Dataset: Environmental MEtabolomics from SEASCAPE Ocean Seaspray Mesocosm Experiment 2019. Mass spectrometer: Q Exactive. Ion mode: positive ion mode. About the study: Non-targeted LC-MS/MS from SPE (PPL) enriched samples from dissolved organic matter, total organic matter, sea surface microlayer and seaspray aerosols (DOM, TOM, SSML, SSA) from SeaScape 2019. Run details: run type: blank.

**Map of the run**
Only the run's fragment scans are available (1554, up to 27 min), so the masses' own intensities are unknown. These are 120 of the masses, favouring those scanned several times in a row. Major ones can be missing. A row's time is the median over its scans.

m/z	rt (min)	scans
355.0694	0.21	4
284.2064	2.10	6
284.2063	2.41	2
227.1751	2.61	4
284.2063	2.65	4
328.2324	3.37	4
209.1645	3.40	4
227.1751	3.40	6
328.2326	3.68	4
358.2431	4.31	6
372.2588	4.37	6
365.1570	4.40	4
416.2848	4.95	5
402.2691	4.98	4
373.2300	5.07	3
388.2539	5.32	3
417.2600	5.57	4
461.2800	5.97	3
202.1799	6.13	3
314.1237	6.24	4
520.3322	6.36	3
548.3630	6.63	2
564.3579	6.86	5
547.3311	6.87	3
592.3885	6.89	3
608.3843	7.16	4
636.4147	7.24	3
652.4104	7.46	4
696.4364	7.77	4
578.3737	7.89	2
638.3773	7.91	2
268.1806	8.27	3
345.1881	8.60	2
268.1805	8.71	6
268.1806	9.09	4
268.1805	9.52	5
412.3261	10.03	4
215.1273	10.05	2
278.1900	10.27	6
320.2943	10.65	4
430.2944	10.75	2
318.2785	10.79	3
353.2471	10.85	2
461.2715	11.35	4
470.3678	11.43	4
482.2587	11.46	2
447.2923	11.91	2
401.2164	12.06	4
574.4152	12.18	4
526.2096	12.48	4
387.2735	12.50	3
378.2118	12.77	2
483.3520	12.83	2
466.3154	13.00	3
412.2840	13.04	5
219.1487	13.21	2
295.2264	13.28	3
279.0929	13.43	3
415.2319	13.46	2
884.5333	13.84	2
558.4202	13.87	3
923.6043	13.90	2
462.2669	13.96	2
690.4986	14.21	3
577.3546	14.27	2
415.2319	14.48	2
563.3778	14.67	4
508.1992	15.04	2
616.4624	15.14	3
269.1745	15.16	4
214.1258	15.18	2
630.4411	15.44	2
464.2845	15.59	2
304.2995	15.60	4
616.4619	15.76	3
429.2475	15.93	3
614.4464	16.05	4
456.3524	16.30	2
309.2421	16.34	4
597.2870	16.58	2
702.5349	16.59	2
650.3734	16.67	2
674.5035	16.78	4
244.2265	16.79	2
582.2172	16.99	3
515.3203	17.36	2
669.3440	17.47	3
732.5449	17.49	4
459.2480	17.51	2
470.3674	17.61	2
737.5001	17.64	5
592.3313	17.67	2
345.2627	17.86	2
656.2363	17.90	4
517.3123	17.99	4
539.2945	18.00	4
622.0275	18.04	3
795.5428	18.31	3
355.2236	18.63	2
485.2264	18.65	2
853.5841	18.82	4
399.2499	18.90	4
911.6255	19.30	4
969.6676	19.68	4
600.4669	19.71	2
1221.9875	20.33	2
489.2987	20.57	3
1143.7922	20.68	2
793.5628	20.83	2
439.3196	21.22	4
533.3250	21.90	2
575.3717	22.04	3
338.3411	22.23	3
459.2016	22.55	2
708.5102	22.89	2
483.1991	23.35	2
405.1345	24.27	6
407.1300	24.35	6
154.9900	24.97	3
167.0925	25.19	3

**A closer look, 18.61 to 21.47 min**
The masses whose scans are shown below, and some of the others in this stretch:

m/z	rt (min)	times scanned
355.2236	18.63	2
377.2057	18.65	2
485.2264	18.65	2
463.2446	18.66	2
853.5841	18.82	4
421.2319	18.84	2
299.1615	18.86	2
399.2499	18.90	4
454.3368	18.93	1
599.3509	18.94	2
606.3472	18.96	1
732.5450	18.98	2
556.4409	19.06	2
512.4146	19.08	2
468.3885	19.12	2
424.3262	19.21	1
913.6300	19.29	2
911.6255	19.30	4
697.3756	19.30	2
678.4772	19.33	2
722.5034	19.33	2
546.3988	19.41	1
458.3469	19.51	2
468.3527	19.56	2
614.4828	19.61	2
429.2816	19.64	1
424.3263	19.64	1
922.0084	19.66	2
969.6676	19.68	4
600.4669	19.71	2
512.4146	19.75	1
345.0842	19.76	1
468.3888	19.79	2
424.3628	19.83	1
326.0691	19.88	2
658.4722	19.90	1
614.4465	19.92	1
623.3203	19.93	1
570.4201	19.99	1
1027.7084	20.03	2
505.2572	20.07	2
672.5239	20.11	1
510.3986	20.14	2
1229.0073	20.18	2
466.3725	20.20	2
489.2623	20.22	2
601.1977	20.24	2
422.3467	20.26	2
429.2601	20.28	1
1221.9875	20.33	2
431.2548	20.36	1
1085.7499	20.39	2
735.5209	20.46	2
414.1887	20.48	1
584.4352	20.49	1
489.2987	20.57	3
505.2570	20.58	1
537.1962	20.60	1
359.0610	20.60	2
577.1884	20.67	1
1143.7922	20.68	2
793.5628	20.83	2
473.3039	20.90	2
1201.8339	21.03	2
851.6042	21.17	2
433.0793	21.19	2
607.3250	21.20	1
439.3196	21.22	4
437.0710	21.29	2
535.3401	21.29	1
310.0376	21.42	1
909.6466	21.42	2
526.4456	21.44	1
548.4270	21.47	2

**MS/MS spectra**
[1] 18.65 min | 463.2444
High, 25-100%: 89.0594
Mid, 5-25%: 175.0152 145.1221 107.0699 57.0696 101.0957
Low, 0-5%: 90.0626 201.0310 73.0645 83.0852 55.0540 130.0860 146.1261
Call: Composition C22H40O8P+; not identified further.
Assigned peaks:
  201.0310: C8H10O4P+
  175.0152: C6H8O4P+
  145.1221: C8H17O2+
  107.0699: C4H11O3+
  101.0957: C6H13O+
  89.0594: C4H9O2+
  57.0696: C4H9+

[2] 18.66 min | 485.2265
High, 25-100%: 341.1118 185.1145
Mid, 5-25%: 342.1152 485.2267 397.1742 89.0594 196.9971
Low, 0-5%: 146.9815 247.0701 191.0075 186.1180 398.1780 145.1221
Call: C22H39NaO8P+; most likely C22H39O8P as [M+Na]+. No structure assigned.
Structure candidates for C22H39O8P [M+Na]+, most likely first:
  CCCCOCCOCCOP(=O)(OCCOCCOCCCC)Oc1ccccc1 (in silico) (21%)
  none of these (79%)
Assigned peaks:
  485.2267: precursor
  397.1742: C18H31NaO6P+
  341.1118: C14H23NaO6P+
  196.9971: C6H7NaO4P+
  185.1145: C8H18NaO3+
  89.0594: C4H9O2+

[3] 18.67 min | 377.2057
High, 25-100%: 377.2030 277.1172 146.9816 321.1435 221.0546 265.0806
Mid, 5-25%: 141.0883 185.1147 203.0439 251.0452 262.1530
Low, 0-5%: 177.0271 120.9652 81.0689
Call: Neutral losses: C4H8 to 321.1435. Tentative formulas, best first: C16H35NaO6P+ 0.24.

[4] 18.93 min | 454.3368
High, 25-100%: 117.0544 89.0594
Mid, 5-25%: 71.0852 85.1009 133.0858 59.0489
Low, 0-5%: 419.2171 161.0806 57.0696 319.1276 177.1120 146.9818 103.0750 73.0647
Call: C22H48NO8+; most likely C22H44O8 as [M+NH4]+. No structure assigned.
Structure candidates for C22H44O8 [M+NH4]+, most likely first:
  CCCCCCCCCOCCOCCOCCOCCOCCOCC(=O)OC (in silico) (22%)
  none of these (78%)
Assigned peaks:
  161.0806: C7H13O4+
  133.0858: C6H13O3+
  117.0544: C5H9O3+
  89.0594: C4H9O2+
  85.1009: C6H13+
  71.0852: C5H11+
  59.0489: C3H7O+

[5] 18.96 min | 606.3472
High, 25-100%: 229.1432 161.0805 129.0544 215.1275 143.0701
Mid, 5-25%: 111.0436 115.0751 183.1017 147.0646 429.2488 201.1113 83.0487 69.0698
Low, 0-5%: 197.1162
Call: C29H52NO12+; most likely C29H48O12 as [M+NH4]+. No structure assigned.
Assigned peaks:
  229.1432: C12H21O4+
  215.1275: C11H19O4+
  201.1113: C10H17O4+
  197.1162: C11H17O3+
  183.1017: C10H15O3+
  161.0805: C7H13O4+
  147.0646: C6H11O4+
  143.0701: C7H11O3+
  129.0544: C6H9O3+
  115.0751: C6H11O2+
  111.0436: C6H7O2+
  83.0487: C5H7O+
  69.0698: C5H9+

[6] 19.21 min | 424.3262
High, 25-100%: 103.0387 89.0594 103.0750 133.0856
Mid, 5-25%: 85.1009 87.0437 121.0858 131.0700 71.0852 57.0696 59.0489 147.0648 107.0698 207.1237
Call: C21H46NO7+; most likely C21H42O7 as [M+NH4]+. No structure assigned.
Structure candidates for C21H42O7 [M+NH4]+, most likely first:
  CCCCCCCCCCCOCCOCCOCCOCCOCC(=O)O (50%)
  none of these (50%)
Assigned peaks:
  147.0648: C6H11O4+
  133.0856: C6H13O3+
  131.0700: C6H11O3+
  121.0858: C5H13O3+
  107.0698: C4H11O3+
  103.0750: C5H11O2+
  103.0387: C4H7O3+
  89.0594: C4H9O2+
  87.0437: C4H7O2+
  85.1009: C6H13+
  71.0852: C5H11+
  59.0489: C3H7O+
  57.0696: C4H9+

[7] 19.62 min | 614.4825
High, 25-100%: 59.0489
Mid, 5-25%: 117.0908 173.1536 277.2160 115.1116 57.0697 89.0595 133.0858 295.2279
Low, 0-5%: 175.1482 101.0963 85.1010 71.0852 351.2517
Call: C31H68NO10+; most likely C31H64O10 as [M+NH4]+. No structure assigned.
Structure candidates for C31H64O10 [M+NH4]+, most likely first:
  CCCCOCC(C)OCC(C)OCC(C)OCC(C)OCC(C)OCC(C)OCC(C)OCC(C)OCC(C)O (46%)
  CCCCOC(C)COC(C)COC(C)COC(C)COC(C)COC(C)COC(C)COC(C)COC(C)CO (9%)
  none of these (45%)
Assigned peaks:
  277.2160: C18H29O2+
  175.1482: C13H19+
  173.1536: C10H21O2+
  133.0858: C6H13O3+
  117.0908: C6H13O2+
  115.1116: C7H15O+
  89.0595: C4H9O2+
  59.0489: C3H7O+
  57.0697: C4H9+

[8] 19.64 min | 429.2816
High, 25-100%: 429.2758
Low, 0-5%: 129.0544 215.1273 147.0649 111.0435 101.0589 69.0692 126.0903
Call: Small ions: 147.0649 C6H11O4+, 129.0544 C6H9O3+, 111.0435 C6H7O2+, 69.0692 C5H9+.

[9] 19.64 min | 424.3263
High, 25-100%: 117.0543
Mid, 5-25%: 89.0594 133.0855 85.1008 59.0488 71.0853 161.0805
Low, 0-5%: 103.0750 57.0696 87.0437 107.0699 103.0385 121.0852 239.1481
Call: [M+NH4]+ of C21H42O7; probably CCCCCCCCCCOCCOCCOCCOCCOCC(=O)OC or a near isomer.
Assigned peaks:
  161.0805: C7H13O4+
  133.0855: C6H13O3+
  117.0543: C5H9O3+
  89.0594: C4H9O2+
  85.1008: C6H13+
  71.0853: C5H11+
  59.0488: C3H7O+

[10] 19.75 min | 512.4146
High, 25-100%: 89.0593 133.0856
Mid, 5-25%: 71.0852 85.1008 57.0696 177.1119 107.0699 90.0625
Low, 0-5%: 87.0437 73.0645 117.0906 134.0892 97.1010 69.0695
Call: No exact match. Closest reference: Polidocanol, CCCCCCCCCCCCOCCOCCOCCOCCOCCOCCOCCOCCOCCO ([M+NH4]+ 600.4681), shifted by -88.0524 (-C4H8O2). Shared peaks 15, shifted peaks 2. So [M+NH4]+ of C26H54O8. The formula is firmer than the structure.
Assigned peaks:
  177.1119: C8H17O4+
  133.0856: C6H13O3+
  117.0906: C6H13O2+
  107.0699: C4H11O3+
  97.1010: C7H13+
  89.0593: C4H9O2+
  87.0437: C4H7O2+
  85.1008: C6H13+
  73.0645: C4H9O+
  71.0852: C5H11+
  69.0695: C5H9+
  57.0696: C4H9+

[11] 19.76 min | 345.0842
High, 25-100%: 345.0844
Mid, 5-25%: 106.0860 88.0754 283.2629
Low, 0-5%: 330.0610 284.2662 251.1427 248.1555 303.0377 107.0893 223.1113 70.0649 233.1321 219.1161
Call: Neutral losses: C3H6 to 303.0377. Small ions: 106.0860 C4H12NO2+, 88.0754 C4H10NO+, 70.0649 C4H8N+.

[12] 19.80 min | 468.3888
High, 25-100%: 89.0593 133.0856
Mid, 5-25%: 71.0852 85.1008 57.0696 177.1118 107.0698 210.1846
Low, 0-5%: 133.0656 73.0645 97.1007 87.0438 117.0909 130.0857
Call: C24H54NO7+; most likely C24H50O7 as [M+NH4]+. No structure assigned. Class: Organooxygen compounds.
Structure candidates for C24H50O7 [M+NH4]+, most likely first:
  Hexaethylene glycol monododecyl ether, CCCCCCCCCCCCOCCOCCOCCOCCOCCOCCO (56%)
  none of these (44%)
Assigned peaks:
  210.1846: C13H24NO+
  107.0698: C4H11O3+
  85.1008: C6H13+
  73.0645: C4H9O+
  71.0852: C5H11+
  57.0696: C4H9+

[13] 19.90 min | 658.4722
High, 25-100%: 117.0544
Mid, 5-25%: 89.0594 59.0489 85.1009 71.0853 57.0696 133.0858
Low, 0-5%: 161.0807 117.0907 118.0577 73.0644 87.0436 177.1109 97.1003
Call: C32H68NO12+; most likely C32H64O12 as [M+NH4]+. No structure assigned.
Structure candidates for C32H64O12 [M+NH4]+, most likely first:
  CCCCCCCCCCCOCCOCCOCCOCCOCCOCCOCCOCCOCCOCC(=O)OC (in silico) (21%)
  none of these (79%)
Assigned peaks:
  161.0807: C7H13O4+
  133.0858: C6H13O3+
  117.0544: C5H9O3+
  89.0594: C4H9O2+
  85.1009: C6H13+
  71.0853: C5H11+
  59.0489: C3H7O+
  57.0696: C4H9+

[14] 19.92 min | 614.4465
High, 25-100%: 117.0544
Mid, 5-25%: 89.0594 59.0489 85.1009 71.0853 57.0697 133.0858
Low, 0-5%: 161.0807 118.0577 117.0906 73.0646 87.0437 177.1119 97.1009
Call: C30H64NO11+; most likely C30H60O11 as [M+NH4]+. No structure assigned.
Structure candidates for C30H60O11 [M+NH4]+, most likely first:
  CCCCCCCCCCCOCCOCCOCCOCCOCCOCCOCCOCCOCC(=O)OC (in silico) (20%)
  CCCCCCCCCCOCCOCCOCCOCCOCCOCCOCCOCCOCCC(=O)OC (4%)
  none of these (76%)
Assigned peaks:
  161.0807: C7H13O4+
  133.0858: C6H13O3+
  117.0544: C5H9O3+
  89.0594: C4H9O2+
  85.1009: C6H13+
  71.0853: C5H11+
  59.0489: C3H7O+
  57.0697: C4H9+

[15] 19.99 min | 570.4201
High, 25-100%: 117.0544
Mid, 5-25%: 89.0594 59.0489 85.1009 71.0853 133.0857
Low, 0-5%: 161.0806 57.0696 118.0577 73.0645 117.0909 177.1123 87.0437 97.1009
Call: C28H60NO10+; most likely C28H56O10 as [M+NH4]+. No structure assigned.
Structure candidates for C28H56O10 [M+NH4]+, most likely first:
  CCCCCCCCCCCOCCOCCOCCOCCOCCOCCOCCOCC(=O)OC (in silico) (19%)
  CCCCCCCCCCOCCOCCOCCOCCOCCOCCOCCOCCC(=O)OC (6%)
  none of these (75%)
Assigned peaks:
  161.0806: C7H13O4+
  133.0857: C6H13O3+
  117.0544: C5H9O3+
  89.0594: C4H9O2+
  85.1009: C6H13+
  71.0853: C5H11+
  59.0489: C3H7O+
  57.0696: C4H9+

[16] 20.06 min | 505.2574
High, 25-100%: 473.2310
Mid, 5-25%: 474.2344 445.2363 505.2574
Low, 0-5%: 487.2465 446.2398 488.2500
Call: Ion formula probably C31H37O6+.
Assigned peaks:
  505.2574: precursor
  487.2465: C31H35O5+
  473.2310: C30H33O5+
  445.2363: C29H33O4+

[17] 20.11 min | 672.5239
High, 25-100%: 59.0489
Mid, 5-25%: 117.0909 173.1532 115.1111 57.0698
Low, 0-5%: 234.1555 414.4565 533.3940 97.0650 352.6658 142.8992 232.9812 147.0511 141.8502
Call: C34H74NO11+; most likely C34H70O11 as [M+NH4]+. No structure assigned.
Structure candidates for C34H70O11 [M+NH4]+, most likely first:
  CCCCOC(C)COC(C)COC(C)COC(C)COC(C)COC(C)COC(C)COC(C)COC(C)COC(C)CO (20%)
  CCCCOCC(C)OCC(C)OCC(C)OCC(C)OCC(C)OCC(C)OCC(C)OCC(C)OCC(C)OCC(C)O (in silico) (18%)
  none of these (62%)
Assigned peaks:
  173.1532: C10H21O2+
  117.0909: C6H13O2+
  115.1111: C7H15O+
  59.0489: C3H7O+
  57.0698: C4H9+

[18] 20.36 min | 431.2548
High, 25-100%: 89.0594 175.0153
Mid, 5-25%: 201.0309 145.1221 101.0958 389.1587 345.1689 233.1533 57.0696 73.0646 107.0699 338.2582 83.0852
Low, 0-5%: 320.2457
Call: Tentative formulas, best first: C22H40O6P+ 0.65; C27H36NaO3+ 0.08. The first would be C22H39O6P as [M+H]+. If C22H40O6P+: assigned product ions: 233.1533 C15H21O2+, 201.0309 C8H10O4P+, 175.0153 C6H8O4P+, 145.1221 C8H17O2+, 107.0699 C4H11O3+, 101.0958 C6H13O+, 83.0852 C6H11+, 73.0646 C4H9O+, 57.0696 C4H9+.

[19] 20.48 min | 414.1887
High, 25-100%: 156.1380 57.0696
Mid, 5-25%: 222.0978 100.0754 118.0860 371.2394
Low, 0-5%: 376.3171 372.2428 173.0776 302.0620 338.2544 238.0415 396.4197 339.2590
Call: Small ions: 156.1380 C9H18NO+, 118.0860 C5H12NO2+, 100.0754 C5H10NO+, 57.0696 C4H9+.

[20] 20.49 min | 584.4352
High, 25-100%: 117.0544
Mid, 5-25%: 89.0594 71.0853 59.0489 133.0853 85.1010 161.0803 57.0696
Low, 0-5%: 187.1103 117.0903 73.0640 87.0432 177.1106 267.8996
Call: [M+NH4]+ of C29H58O10; a weak lead is CCCCCCCCCCCCOCCOCCOCCOCCOCCOCCOCCOCC(=O)OC or something close to it.
Assigned peaks:
  161.0803: C7H13O4+
  133.0853: C6H13O3+
  117.0544: C5H9O3+
  89.0594: C4H9O2+
  85.1010: C6H13+
  71.0853: C5H11+
  59.0489: C3H7O+
  57.0696: C4H9+

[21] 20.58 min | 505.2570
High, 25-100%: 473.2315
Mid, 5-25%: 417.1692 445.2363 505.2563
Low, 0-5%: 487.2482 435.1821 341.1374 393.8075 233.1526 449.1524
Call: Ion formula probably C31H37O6+.
Assigned peaks:
  505.2563: precursor
  487.2482: C31H35O5+
  473.2315: C30H33O5+
  445.2363: C29H33O4+
  417.1692: C26H25O5+

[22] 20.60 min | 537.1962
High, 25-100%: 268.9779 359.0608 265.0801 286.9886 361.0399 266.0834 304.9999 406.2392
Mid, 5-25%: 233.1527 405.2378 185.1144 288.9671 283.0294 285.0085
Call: Unknown.

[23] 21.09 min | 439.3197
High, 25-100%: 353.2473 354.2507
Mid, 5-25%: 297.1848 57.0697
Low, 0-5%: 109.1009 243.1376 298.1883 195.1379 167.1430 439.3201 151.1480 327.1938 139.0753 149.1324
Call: Composition C29H43O3+; not identified further.
Assigned peaks:
  439.3201: precursor
  353.2473: C24H33O2+
  297.1848: C20H25O2+
  243.1376: C16H19O2+
  195.1379: C12H19O2+
  109.1009: C8H13+
  57.0697: C4H9+

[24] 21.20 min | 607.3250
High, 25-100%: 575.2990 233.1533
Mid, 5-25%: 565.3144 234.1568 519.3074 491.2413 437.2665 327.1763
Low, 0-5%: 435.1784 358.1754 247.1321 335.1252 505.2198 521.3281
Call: Neutral losses: CH4O to 575.2990, C2H2O to 565.3144.

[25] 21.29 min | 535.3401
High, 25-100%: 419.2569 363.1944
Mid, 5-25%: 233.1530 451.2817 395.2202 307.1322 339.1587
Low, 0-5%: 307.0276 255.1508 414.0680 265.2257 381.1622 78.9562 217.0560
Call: Tentative formulas, best first: C34H47O5+ 0.59. If C34H47O5+: fragment formulas: 451.2817 C29H39O4+, 419.2569 C28H35O3+, 395.2202 C25H31O4+, 363.1944 C24H27O3+, 339.1587 C21H23O4+, 307.1322 C20H19O3+, 233.1530 C15H21O2+.

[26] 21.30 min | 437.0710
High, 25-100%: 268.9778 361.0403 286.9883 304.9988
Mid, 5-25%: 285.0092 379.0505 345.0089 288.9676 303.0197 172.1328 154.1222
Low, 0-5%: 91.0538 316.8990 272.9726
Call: Small ions: 172.1328 C9H18NO2+, 154.1222 C9H16NO+.

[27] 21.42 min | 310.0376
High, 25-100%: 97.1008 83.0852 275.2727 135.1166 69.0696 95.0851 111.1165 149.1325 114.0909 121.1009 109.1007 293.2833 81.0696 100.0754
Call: Small ions: 109.1007 C8H13+, 100.0754 C5H10NO+, 97.1008 C7H13+, 95.0851 C7H11+, 83.0852 C6H11+, 81.0696 C6H9+, 69.0696 C5H9+.

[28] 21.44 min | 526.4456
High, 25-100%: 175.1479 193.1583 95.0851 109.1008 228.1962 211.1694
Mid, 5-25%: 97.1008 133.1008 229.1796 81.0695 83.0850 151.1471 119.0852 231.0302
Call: Tentative formulas, best first: C31H60NO5+ 0.90. If C31H60NO5+: fragment formulas: 229.1796 C13H25O3+, 211.1694 C13H23O2+, 193.1583 C13H21O+, 175.1479 C13H19+, 151.1471 C11H19+, 133.1008 C10H13+, 119.0852 C9H11+, 109.1008 C8H13+, 97.1008 C7H13+, 95.0851 C7H11+, 83.0850 C6H11+, 81.0695 C6H9+.

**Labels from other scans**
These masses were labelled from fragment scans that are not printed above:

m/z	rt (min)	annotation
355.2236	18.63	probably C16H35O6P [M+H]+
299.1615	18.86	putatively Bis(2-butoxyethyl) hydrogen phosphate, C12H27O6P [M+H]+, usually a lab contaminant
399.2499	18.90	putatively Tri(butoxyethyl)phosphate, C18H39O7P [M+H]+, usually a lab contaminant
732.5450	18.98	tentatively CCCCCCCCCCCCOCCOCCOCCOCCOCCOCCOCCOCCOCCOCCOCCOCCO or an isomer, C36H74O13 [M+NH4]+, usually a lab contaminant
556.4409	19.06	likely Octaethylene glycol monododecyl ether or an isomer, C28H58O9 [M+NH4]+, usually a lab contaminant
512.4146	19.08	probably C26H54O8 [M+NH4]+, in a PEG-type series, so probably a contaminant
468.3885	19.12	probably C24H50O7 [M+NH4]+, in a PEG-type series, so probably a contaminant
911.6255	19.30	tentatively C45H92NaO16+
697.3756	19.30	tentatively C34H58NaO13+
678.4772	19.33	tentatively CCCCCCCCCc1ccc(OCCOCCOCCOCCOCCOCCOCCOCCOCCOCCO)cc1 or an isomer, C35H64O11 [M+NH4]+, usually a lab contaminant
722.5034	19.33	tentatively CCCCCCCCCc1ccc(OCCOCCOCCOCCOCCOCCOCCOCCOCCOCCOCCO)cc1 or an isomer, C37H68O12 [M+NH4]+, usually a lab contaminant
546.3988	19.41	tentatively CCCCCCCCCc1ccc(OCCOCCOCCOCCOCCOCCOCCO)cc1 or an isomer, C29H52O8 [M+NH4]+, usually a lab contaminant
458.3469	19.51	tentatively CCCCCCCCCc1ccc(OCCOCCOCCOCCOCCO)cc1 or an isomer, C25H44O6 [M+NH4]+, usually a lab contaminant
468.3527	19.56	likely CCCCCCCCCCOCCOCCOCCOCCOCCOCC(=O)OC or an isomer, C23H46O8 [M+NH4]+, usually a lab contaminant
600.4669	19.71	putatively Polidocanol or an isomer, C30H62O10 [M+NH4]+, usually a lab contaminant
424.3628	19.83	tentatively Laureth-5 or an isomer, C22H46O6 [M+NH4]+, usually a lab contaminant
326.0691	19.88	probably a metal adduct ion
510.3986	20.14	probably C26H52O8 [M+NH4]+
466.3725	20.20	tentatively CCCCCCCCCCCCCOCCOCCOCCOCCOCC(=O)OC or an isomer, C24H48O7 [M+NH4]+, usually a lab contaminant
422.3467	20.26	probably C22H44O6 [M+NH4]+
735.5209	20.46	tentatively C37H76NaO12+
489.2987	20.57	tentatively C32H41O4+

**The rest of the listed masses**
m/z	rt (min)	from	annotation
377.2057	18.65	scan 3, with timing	probably [M+Na]+ of the molecule that gives 355.2236 (C16H35O6P)
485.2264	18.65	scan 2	probably C22H39O8P [M+Na]+
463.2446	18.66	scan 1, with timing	probably [M+H]+ of the molecule that gives 485.2264 (C22H39O8P)
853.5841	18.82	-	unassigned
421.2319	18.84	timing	probably [M+Na]+ of the molecule that gives 399.2499 (putatively Tri(butoxyethyl)phosphate), usually a lab contaminant
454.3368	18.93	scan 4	probably C22H44O8 [M+NH4]+
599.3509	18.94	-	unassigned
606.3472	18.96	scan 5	probably C29H48O12 [M+NH4]+
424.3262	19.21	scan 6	probably C21H42O7 [M+NH4]+
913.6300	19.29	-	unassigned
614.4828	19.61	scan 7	probably C31H64O10 [M+NH4]+
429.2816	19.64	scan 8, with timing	probably [M+Na]+ of the molecule that gives 424.3263 (likely CCCCCCCCCCOCCOCCOCCOCCOCC(=O)OC or an isomer), usually a lab contaminant
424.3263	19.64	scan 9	likely CCCCCCCCCCOCCOCCOCCOCCOCC(=O)OC or an isomer, C21H42O7 [M+NH4]+, usually a lab contaminant
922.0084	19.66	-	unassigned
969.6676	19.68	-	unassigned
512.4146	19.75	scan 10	probably C26H54O8 [M+NH4]+, in a PEG-type series, so probably a contaminant
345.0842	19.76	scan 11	unassigned
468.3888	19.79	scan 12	probably C24H50O7 [M+NH4]+, in a PEG-type series, so probably a contaminant
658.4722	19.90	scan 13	probably C32H64O12 [M+NH4]+
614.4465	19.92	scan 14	probably C30H60O11 [M+NH4]+
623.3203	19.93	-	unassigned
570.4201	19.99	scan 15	probably C28H56O10 [M+NH4]+
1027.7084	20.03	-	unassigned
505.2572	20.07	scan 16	tentatively C31H37O6+
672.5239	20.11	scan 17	probably C34H70O11 [M+NH4]+
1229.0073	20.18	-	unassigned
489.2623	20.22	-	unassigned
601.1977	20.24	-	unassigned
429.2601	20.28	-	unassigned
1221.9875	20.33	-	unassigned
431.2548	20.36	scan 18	unassigned
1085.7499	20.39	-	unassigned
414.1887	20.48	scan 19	unassigned
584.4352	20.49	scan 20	tentatively CCCCCCCCCCCCOCCOCCOCCOCCOCCOCCOCCOCC(=O)OC or an isomer, C29H58O10 [M+NH4]+, usually a lab contaminant
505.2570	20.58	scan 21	tentatively C31H37O6+
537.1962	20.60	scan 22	unassigned
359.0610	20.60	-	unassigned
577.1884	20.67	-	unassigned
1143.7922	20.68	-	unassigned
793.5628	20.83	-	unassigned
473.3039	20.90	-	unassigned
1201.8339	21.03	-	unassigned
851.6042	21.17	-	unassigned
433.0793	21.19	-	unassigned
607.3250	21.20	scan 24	unassigned
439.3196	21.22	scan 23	C29H43O3+
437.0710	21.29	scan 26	unassigned
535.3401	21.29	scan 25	unassigned
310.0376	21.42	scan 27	unassigned
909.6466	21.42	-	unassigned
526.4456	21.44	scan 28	unassigned
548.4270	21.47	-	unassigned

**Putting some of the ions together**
- At 18.63 min, 2 masses probably come from one molecule, C16H35O6P: 355.2236 [M+H]+ and 377.2057 [M+Na]+.
- At 18.65 min, 2 masses probably come from one molecule, C22H39O8P: 485.2264 [M+Na]+ and 463.2446 [M+H]+.
- At 18.90 min, 2 masses probably come from one molecule, putatively Tri(butoxyethyl)phosphate (C18H39O7P), usually a lab contaminant: 399.2499 [M+H]+ and 421.2319 [M+Na]+.
- At 19.64 min, 2 masses probably come from one molecule, likely CCCCCCCCCCOCCOCCOCCOCCOCC(=O)OC or an isomer (C21H42O7), usually a lab contaminant: 424.3263 [M+NH4]+ and 429.2816 [M+Na]+.